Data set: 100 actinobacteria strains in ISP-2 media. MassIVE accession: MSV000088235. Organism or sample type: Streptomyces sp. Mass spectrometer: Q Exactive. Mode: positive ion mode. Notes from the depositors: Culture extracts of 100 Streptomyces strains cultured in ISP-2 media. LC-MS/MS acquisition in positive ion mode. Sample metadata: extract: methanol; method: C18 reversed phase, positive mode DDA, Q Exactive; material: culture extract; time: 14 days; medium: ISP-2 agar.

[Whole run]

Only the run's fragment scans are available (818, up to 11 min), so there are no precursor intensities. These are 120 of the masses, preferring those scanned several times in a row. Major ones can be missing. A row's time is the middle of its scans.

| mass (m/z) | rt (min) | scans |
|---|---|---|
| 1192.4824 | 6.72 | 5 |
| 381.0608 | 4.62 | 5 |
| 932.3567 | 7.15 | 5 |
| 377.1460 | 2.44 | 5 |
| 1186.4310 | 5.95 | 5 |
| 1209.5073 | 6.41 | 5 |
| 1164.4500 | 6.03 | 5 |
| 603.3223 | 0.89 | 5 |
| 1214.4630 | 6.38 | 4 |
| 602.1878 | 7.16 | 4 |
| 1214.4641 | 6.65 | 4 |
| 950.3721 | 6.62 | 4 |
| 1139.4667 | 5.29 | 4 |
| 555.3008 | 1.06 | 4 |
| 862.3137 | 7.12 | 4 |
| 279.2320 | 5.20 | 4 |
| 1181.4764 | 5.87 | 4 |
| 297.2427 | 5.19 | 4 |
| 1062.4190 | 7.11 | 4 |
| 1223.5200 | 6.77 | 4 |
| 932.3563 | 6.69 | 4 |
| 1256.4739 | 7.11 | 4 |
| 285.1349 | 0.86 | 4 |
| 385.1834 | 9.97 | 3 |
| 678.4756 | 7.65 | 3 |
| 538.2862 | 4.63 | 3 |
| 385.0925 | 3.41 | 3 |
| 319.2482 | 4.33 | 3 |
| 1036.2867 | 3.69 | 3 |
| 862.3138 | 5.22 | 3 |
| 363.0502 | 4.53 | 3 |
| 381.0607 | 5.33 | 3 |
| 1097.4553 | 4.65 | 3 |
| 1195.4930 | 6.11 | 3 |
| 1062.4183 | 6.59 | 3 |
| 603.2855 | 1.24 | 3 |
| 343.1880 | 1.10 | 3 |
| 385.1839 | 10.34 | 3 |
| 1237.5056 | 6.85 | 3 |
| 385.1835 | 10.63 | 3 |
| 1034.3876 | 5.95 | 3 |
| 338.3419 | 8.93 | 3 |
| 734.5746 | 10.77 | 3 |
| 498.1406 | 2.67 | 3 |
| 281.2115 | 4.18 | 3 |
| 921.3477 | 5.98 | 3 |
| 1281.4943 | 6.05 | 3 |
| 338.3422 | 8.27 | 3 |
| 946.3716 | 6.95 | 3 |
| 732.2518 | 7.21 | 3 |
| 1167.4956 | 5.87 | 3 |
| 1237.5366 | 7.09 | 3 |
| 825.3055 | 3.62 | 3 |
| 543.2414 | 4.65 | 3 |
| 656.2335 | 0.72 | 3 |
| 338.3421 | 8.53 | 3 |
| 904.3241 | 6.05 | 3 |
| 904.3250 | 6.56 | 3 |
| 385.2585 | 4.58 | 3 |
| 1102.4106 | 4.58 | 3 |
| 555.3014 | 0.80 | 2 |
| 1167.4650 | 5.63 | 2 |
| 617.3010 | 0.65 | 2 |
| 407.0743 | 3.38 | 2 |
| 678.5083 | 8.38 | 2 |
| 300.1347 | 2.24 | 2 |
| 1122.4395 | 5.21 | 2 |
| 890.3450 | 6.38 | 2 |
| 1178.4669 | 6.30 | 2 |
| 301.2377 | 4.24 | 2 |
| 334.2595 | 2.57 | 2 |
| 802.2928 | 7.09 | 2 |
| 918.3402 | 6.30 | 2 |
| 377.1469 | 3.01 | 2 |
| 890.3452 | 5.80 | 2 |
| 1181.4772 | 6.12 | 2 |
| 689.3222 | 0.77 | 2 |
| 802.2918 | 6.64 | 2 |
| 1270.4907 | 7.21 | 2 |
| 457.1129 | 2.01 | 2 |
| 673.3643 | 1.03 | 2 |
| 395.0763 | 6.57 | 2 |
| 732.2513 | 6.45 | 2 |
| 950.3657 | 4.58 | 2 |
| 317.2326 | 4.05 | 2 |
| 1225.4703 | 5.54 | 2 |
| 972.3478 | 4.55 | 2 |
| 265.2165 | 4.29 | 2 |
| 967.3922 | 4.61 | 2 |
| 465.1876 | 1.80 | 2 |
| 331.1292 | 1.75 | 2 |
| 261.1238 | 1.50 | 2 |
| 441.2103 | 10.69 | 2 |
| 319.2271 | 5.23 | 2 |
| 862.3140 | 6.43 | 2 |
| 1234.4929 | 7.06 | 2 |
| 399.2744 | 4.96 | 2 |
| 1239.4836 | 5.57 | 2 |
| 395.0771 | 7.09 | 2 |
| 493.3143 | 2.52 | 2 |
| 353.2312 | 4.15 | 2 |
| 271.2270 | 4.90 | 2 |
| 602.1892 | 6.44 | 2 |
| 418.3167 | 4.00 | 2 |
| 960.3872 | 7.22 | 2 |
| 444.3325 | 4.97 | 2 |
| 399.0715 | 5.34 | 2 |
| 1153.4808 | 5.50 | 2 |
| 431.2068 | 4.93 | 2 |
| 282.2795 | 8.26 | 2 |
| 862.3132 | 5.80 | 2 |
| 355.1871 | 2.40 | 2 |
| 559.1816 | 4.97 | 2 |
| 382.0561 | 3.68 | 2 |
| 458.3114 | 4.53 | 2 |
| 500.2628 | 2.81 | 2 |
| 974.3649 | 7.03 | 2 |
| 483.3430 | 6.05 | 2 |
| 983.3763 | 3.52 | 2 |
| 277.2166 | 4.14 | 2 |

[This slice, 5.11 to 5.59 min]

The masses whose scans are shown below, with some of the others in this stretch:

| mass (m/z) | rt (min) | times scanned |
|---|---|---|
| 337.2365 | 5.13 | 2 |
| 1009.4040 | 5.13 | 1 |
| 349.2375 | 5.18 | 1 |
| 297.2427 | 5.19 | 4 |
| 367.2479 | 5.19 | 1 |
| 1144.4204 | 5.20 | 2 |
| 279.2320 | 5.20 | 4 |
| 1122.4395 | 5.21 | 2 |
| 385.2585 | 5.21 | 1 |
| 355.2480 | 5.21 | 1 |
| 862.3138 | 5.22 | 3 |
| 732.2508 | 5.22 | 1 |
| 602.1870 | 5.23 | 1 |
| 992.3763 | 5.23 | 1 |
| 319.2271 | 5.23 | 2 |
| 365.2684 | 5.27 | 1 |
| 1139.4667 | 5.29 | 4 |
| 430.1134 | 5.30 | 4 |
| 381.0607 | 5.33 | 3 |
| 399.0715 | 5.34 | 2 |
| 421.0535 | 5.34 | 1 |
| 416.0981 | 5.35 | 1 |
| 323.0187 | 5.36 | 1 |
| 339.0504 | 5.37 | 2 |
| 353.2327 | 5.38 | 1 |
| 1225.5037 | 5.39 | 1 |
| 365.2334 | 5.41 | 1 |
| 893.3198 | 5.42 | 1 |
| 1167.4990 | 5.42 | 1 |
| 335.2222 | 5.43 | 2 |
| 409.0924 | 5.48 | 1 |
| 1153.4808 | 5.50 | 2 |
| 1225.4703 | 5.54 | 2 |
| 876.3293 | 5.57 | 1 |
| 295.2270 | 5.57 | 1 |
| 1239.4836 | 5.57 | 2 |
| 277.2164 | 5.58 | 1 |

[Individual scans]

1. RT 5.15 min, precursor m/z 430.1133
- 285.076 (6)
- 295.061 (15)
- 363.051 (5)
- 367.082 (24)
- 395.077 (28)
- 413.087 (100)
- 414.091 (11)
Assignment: Ion formula C21H20NO9+; adduct and structure open. Likely class: Tetracyclines.
Peak formulas, by exact mass: m/z 413.087 C21H17O9+ loss of NH3; m/z 395.077 C21H15O8+ loss of H2O + NH3; m/z 367.082 C20H15O7+ loss of CH5NO2; m/z 363.051 C20H11O7+; m/z 295.061 C17H11O5+; m/z 285.076 C16H13O5+

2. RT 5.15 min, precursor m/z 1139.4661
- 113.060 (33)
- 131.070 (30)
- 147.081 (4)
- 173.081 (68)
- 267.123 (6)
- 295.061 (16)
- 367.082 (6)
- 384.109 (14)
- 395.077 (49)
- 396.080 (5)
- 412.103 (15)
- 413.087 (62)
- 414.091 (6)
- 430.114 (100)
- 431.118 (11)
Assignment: Small ions: 131.070 C6H11O3+, 113.060 C6H9O2+.

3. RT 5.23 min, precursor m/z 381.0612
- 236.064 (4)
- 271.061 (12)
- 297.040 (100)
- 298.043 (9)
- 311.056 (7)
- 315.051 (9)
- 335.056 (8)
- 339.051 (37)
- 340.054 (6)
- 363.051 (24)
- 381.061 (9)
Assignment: Tentative composition C20H13O8+.
Peak formulas, by exact mass: m/z 381.061 precursor; m/z 363.051 C20H11O7+ loss of H2O; m/z 339.051 C18H11O7+ loss of C2H2O; m/z 335.056 C19H11O6+ loss of CH2O2; m/z 315.051 C16H11O7+ loss of C4H2O; m/z 311.056 C17H11O6+ loss of C3H2O2; m/z 297.040 C16H9O6+ loss of C4H4O2

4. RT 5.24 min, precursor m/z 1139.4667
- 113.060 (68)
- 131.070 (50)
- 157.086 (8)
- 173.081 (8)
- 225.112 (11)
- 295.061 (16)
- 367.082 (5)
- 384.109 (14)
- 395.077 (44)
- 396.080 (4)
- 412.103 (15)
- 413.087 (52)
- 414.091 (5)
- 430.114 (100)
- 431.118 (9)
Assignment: Small ions: 157.086 C8H13O3+, 131.070 C6H11O3+, 113.060 C6H9O2+.

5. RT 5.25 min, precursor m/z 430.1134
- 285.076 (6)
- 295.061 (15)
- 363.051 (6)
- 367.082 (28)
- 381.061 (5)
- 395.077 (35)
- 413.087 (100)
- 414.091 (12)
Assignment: Ion formula C21H20NO9+; adduct and structure open. Likely class: Tetracyclines.
Peak formulas, by exact mass: m/z 413.087 C21H17O9+ loss of NH3; m/z 395.077 C21H15O8+ loss of H2O + NH3; m/z 381.061 C20H13O8+; m/z 367.082 C20H15O7+ loss of CH5NO2; m/z 363.051 C20H11O7+; m/z 295.061 C17H11O5+; m/z 285.076 C16H13O5+

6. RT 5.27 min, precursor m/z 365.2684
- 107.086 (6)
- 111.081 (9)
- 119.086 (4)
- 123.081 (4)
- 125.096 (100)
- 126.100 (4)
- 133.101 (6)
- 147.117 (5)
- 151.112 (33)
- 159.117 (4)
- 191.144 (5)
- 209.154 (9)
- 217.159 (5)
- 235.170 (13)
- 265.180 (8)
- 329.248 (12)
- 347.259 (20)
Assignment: Ion formula C22H37O4+; adduct and structure open.
Peak formulas, by exact mass: m/z 347.259 C22H35O3+ loss of H2O; m/z 329.248 C22H33O2+ loss of 2 H2O; m/z 265.180 C16H25O3+; m/z 235.170 C15H23O2+; m/z 217.159 C15H21O+; m/z 209.154 C13H21O2+; m/z 191.144 C13H19O+; m/z 159.117 C12H15+; m/z 151.112 C10H15O+; m/z 147.117 C11H15+; m/z 133.101 C10H13+; m/z 125.096 C8H13O+; m/z 123.081 C8H11O+; m/z 119.086 C9H11+; m/z 111.081 C7H11O+; m/z 107.086 C8H11+

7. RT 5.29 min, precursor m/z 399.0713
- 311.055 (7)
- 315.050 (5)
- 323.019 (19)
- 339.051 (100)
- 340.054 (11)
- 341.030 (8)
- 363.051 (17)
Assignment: Tentative composition C20H15O9+.
Peak formulas, by exact mass: m/z 363.051 C20H11O7+ loss of 2 H2O; m/z 341.030 C17H9O8+ loss of C3H6O; m/z 339.051 C18H11O7+ loss of C2H4O2; m/z 315.050 C16H11O7+ loss of C4H4O2; m/z 311.055 C17H11O6+ loss of C3H4O3

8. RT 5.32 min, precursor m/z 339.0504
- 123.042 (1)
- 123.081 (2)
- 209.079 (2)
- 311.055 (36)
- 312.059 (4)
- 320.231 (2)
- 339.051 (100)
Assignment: Formula candidates: C13H16NaO7S+ 0.17. Precursor loses CO to 311.055. Small ions: 123.081 C8H11O+.

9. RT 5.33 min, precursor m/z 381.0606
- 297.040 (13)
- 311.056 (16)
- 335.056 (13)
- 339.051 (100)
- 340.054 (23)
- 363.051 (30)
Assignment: Ion formula C20H13O8+; adduct and structure open.
Peak formulas, by exact mass: m/z 363.051 C20H11O7+ loss of H2O; m/z 339.051 C18H11O7+ loss of C2H2O; m/z 335.056 C19H11O6+ loss of CH2O2; m/z 311.056 C17H11O6+ loss of C3H2O2; m/z 297.040 C16H9O6+ loss of C4H4O2

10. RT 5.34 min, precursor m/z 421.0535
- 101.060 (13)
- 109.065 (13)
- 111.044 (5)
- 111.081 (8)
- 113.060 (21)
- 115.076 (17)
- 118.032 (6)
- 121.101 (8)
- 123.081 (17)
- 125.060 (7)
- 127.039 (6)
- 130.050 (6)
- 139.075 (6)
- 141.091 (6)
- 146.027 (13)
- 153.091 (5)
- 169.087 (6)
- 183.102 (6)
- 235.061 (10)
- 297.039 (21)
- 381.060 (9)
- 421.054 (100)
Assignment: Small ions: 169.087 C9H13O3+, 130.050 C5H8NO3+, 127.039 C6H7O3+, 125.060 C7H9O2+, 123.081 C8H11O+, 121.101 C9H13+, 115.076 C6H11O2+, 113.060 C6H9O2+, 111.081 C7H11O+, 109.065 C7H9O+, 101.060 C5H9O2+.

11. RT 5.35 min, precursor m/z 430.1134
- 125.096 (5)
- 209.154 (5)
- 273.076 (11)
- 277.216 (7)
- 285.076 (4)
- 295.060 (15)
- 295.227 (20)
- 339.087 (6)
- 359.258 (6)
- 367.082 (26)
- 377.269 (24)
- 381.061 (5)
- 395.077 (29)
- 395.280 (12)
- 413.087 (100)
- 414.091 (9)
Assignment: Ion formula C21H20NO9+; adduct and structure open. Likely class: Tetracyclines.
Peak formulas, by exact mass: m/z 413.087 C21H17O9+ loss of NH3; m/z 395.077 C21H15O8+ loss of H2O + NH3; m/z 381.061 C20H13O8+; m/z 367.082 C20H15O7+ loss of CH5NO2; m/z 339.087 C19H15O6+ loss of C2H5NO3; m/z 295.060 C17H11O5+; m/z 285.076 C16H13O5+; m/z 273.076 C15H13O5+; m/z 125.096 C8H13O+

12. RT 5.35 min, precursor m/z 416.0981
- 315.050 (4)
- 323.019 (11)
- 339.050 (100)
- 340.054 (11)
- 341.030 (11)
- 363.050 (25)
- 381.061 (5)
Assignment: Formula candidates: C18H18ClF3N3O3+ 0.46; C12H24N3O9P2+ 0.21.

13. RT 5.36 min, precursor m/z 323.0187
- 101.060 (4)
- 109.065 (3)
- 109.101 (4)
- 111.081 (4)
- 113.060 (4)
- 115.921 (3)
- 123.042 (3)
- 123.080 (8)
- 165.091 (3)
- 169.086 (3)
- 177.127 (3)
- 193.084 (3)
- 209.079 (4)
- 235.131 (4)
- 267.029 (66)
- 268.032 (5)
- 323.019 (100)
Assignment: Formula candidates: C9H13N2O7P2+ 0.27. Small ions: 113.060 C6H9O2+, 111.081 C7H11O+, 109.101 C8H13+, 101.060 C5H9O2+.

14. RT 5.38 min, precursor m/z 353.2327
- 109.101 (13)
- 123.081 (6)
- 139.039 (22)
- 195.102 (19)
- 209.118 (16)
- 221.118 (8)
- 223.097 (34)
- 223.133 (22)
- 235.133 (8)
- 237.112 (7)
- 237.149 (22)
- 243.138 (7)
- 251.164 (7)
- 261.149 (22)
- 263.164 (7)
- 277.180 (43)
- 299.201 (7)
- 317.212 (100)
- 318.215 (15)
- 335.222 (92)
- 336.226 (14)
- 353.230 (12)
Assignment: Ion formula C20H33O5+; adduct and structure open.
Peak formulas, by exact mass: m/z 353.230 precursor; m/z 335.222 C20H31O4+ loss of H2O; m/z 317.212 C20H29O3+ loss of 2 H2O; m/z 299.201 C20H27O2+ loss of 3 H2O; m/z 277.180 C17H25O3+ loss of C3H8O2; m/z 263.164 C16H23O3+ loss of C4H10O2; m/z 251.164 C15H23O3+; m/z 237.149 C14H21O3+; m/z 237.112 C13H17O4+; m/z 235.133 C14H19O3+; m/z 223.133 C13H19O3+; m/z 223.097 C12H15O4+; m/z 221.118 C13H17O3+; m/z 209.118 C12H17O3+; m/z 195.102 C11H15O3+; m/z 139.039 C7H7O3+; m/z 123.081 C8H11O+; m/z 109.101 C8H13+

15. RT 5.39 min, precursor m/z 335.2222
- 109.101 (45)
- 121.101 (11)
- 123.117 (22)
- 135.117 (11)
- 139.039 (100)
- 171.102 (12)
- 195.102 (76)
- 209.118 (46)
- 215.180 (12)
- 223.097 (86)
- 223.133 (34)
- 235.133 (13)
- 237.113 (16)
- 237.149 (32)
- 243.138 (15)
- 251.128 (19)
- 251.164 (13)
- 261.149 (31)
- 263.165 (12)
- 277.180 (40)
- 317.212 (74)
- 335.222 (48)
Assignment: Ion formula C20H31O4+; adduct and structure open.
Peak formulas, by exact mass: m/z 335.222 precursor; m/z 317.212 C20H29O3+ loss of H2O; m/z 277.180 C17H25O3+ loss of C3H6O; m/z 263.165 C16H23O3+ loss of C4H8O; m/z 261.149 C16H21O3+ loss of C4H10O; m/z 251.164 C15H23O3+ loss of C5H8O; m/z 251.128 C14H19O4+ loss of C6H12; m/z 237.149 C14H21O3+ loss of C6H10O; m/z 237.113 C13H17O4+ loss of C7H14; m/z 235.133 C14H19O3+; m/z 223.133 C13H19O3+; m/z 223.097 C12H15O4+; m/z 215.180 C16H23+; m/z 209.118 C12H17O3+; m/z 195.102 C11H15O3+; m/z 171.102 C9H15O3+; m/z 139.039 C7H7O3+; m/z 135.117 C10H15+; m/z 123.117 C9H15+; m/z 121.101 C9H13+; m/z 109.101 C8H13+

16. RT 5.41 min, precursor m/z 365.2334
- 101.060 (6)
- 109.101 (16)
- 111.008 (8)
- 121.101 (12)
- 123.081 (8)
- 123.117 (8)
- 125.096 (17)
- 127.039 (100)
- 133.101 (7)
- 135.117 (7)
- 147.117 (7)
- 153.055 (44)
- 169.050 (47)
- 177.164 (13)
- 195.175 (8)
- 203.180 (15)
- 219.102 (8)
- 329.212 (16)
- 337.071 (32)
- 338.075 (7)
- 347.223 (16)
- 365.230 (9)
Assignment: Tentative composition C21H33O5+.
Ranked candidates for C21H32O5 [M+H]+: Aulacocarpine a, COC(=O)C(=CCC1C2(CCC3C(C)(C)C(O)CCC13C)CO2)C1CO1: 0.14; something else: 0.86
Peak formulas, by exact mass: m/z 365.230 precursor; m/z 347.223 C21H31O4+ loss of H2O; m/z 329.212 C21H29O3+ loss of 2 H2O; m/z 219.102 C13H15O3+; m/z 203.180 C15H23+; m/z 195.175 C13H23O+; m/z 177.164 C13H21+; m/z 169.050 C8H9O4+; m/z 153.055 C8H9O3+; m/z 147.117 C11H15+; m/z 135.117 C10H15+; m/z 133.101 C10H13+; m/z 127.039 C6H7O3+; m/z 125.096 C8H13O+; m/z 123.117 C9H15+; m/z 123.081 C8H11O+; m/z 121.101 C9H13+; m/z 111.008 C5H3O3+; m/z 109.101 C8H13+; m/z 101.060 C5H9O2+

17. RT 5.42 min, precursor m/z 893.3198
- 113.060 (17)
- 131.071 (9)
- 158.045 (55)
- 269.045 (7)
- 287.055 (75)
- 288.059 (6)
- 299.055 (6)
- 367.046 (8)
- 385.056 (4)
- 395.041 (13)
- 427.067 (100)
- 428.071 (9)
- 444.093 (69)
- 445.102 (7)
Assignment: Small ions: 131.071 C6H11O3+, 113.060 C6H9O2+.

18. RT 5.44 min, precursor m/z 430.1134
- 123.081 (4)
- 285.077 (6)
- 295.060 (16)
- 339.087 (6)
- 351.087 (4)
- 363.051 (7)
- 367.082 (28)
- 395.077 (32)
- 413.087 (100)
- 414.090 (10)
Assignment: Ion formula C21H20NO9+; adduct and structure open. Likely class: Tetracyclines.
Peak formulas, by exact mass: m/z 413.087 C21H17O9+ loss of NH3; m/z 395.077 C21H15O8+ loss of H2O + NH3; m/z 367.082 C20H15O7+ loss of CH5NO2; m/z 363.051 C20H11O7+; m/z 351.087 C20H15O6+ loss of CH5NO3; m/z 339.087 C19H15O6+ loss of C2H5NO3; m/z 295.060 C17H11O5+; m/z 285.077 C16H13O5+; m/z 123.081 C8H11O+

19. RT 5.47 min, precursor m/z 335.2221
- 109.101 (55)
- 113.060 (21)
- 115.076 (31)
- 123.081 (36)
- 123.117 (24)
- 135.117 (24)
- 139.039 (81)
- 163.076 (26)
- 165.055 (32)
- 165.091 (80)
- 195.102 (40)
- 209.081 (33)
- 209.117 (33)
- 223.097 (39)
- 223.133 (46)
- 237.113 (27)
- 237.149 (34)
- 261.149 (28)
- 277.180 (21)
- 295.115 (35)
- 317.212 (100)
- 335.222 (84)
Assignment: Ion formula C20H31O4+; adduct and structure open.
Peak formulas, by exact mass: m/z 335.222 precursor; m/z 317.212 C20H29O3+ loss of H2O; m/z 277.180 C17H25O3+ loss of C3H6O; m/z 261.149 C16H21O3+ loss of C4H10O; m/z 237.149 C14H21O3+ loss of C6H10O; m/z 237.113 C13H17O4+ loss of C7H14; m/z 223.133 C13H19O3+; m/z 223.097 C12H15O4+; m/z 209.117 C12H17O3+; m/z 209.081 C11H13O4+; m/z 195.102 C11H15O3+; m/z 165.091 C10H13O2+; m/z 165.055 C9H9O3+; m/z 163.076 C10H11O2+; m/z 139.039 C7H7O3+; m/z 135.117 C10H15+; m/z 123.117 C9H15+; m/z 123.081 C8H11O+; m/z 115.076 C6H11O2+; m/z 113.060 C6H9O2+; m/z 109.101 C8H13+

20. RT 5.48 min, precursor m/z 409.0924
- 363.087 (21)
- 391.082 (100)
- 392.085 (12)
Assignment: Tentative composition C22H17O8+.
Peak formulas, by exact mass: m/z 391.082 C22H15O7+ loss of H2O; m/z 363.087 C21H15O6+ loss of CH2O2

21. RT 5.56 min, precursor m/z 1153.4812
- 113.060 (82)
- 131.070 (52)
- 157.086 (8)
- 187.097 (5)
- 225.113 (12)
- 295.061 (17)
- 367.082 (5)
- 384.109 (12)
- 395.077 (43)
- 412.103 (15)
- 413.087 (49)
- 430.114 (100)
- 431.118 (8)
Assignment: Small ions: 157.086 C8H13O3+, 131.070 C6H11O3+, 113.060 C6H9O2+.

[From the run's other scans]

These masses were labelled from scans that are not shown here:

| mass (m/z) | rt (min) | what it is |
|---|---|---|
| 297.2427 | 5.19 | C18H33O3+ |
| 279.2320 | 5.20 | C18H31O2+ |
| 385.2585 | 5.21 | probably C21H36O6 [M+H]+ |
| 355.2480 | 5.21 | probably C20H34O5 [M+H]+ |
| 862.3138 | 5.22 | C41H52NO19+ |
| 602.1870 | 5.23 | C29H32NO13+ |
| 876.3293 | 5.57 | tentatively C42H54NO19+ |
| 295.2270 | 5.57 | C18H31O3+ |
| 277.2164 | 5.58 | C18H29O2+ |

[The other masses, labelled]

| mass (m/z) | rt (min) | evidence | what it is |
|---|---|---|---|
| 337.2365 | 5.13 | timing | probably [M+H-H2O]+ of the molecule that gives 355.2480 (C20H34O5) |
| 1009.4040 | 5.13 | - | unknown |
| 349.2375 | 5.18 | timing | probably [M+H-2H2O]+ of the molecule that gives 385.2585 (C21H36O6) |
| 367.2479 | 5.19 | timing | probably [M+H-H2O]+ of the molecule that gives 385.2585 (C21H36O6) |
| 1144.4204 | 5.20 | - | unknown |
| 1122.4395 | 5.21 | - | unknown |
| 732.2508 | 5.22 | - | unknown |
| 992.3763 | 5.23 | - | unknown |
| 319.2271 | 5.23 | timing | probably [M+H-2H2O]+ of the molecule that gives 355.2480 (C20H34O5) |
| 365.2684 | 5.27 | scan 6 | C22H37O4+ |
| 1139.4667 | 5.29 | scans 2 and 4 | unknown |
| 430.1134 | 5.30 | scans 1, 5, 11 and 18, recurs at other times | C21H20NO9+ (perhaps background, or a peak's tail) |
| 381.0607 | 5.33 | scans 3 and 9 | tentatively C20H13O8+ |
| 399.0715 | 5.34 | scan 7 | tentatively C20H15O9+ |
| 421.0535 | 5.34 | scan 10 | unknown |
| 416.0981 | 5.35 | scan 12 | unknown |
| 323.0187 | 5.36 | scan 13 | unknown |
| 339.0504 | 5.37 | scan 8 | unknown |
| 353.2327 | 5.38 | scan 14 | C20H33O5+ |
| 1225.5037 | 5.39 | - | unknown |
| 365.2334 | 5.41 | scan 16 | tentatively C21H33O5+ |
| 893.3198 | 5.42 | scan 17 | unknown |
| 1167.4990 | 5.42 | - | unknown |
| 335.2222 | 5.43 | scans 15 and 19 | C20H31O4+ |
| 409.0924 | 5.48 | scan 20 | tentatively C22H17O8+ |
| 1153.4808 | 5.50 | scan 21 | unknown |
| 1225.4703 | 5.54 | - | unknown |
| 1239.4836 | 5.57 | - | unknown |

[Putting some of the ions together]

- At 5.21 min, 3 masses probably come from one molecule, C21H36O6: 385.2585 [M+H]+, 367.2479 [M+H-H2O]+ and 349.2375 [M+H-2H2O]+.
- At 5.21 min, 3 masses probably come from one molecule, C20H34O5: 355.2480 [M+H]+, 337.2365 [M+H-H2O]+ and 319.2271 [M+H-2H2O]+.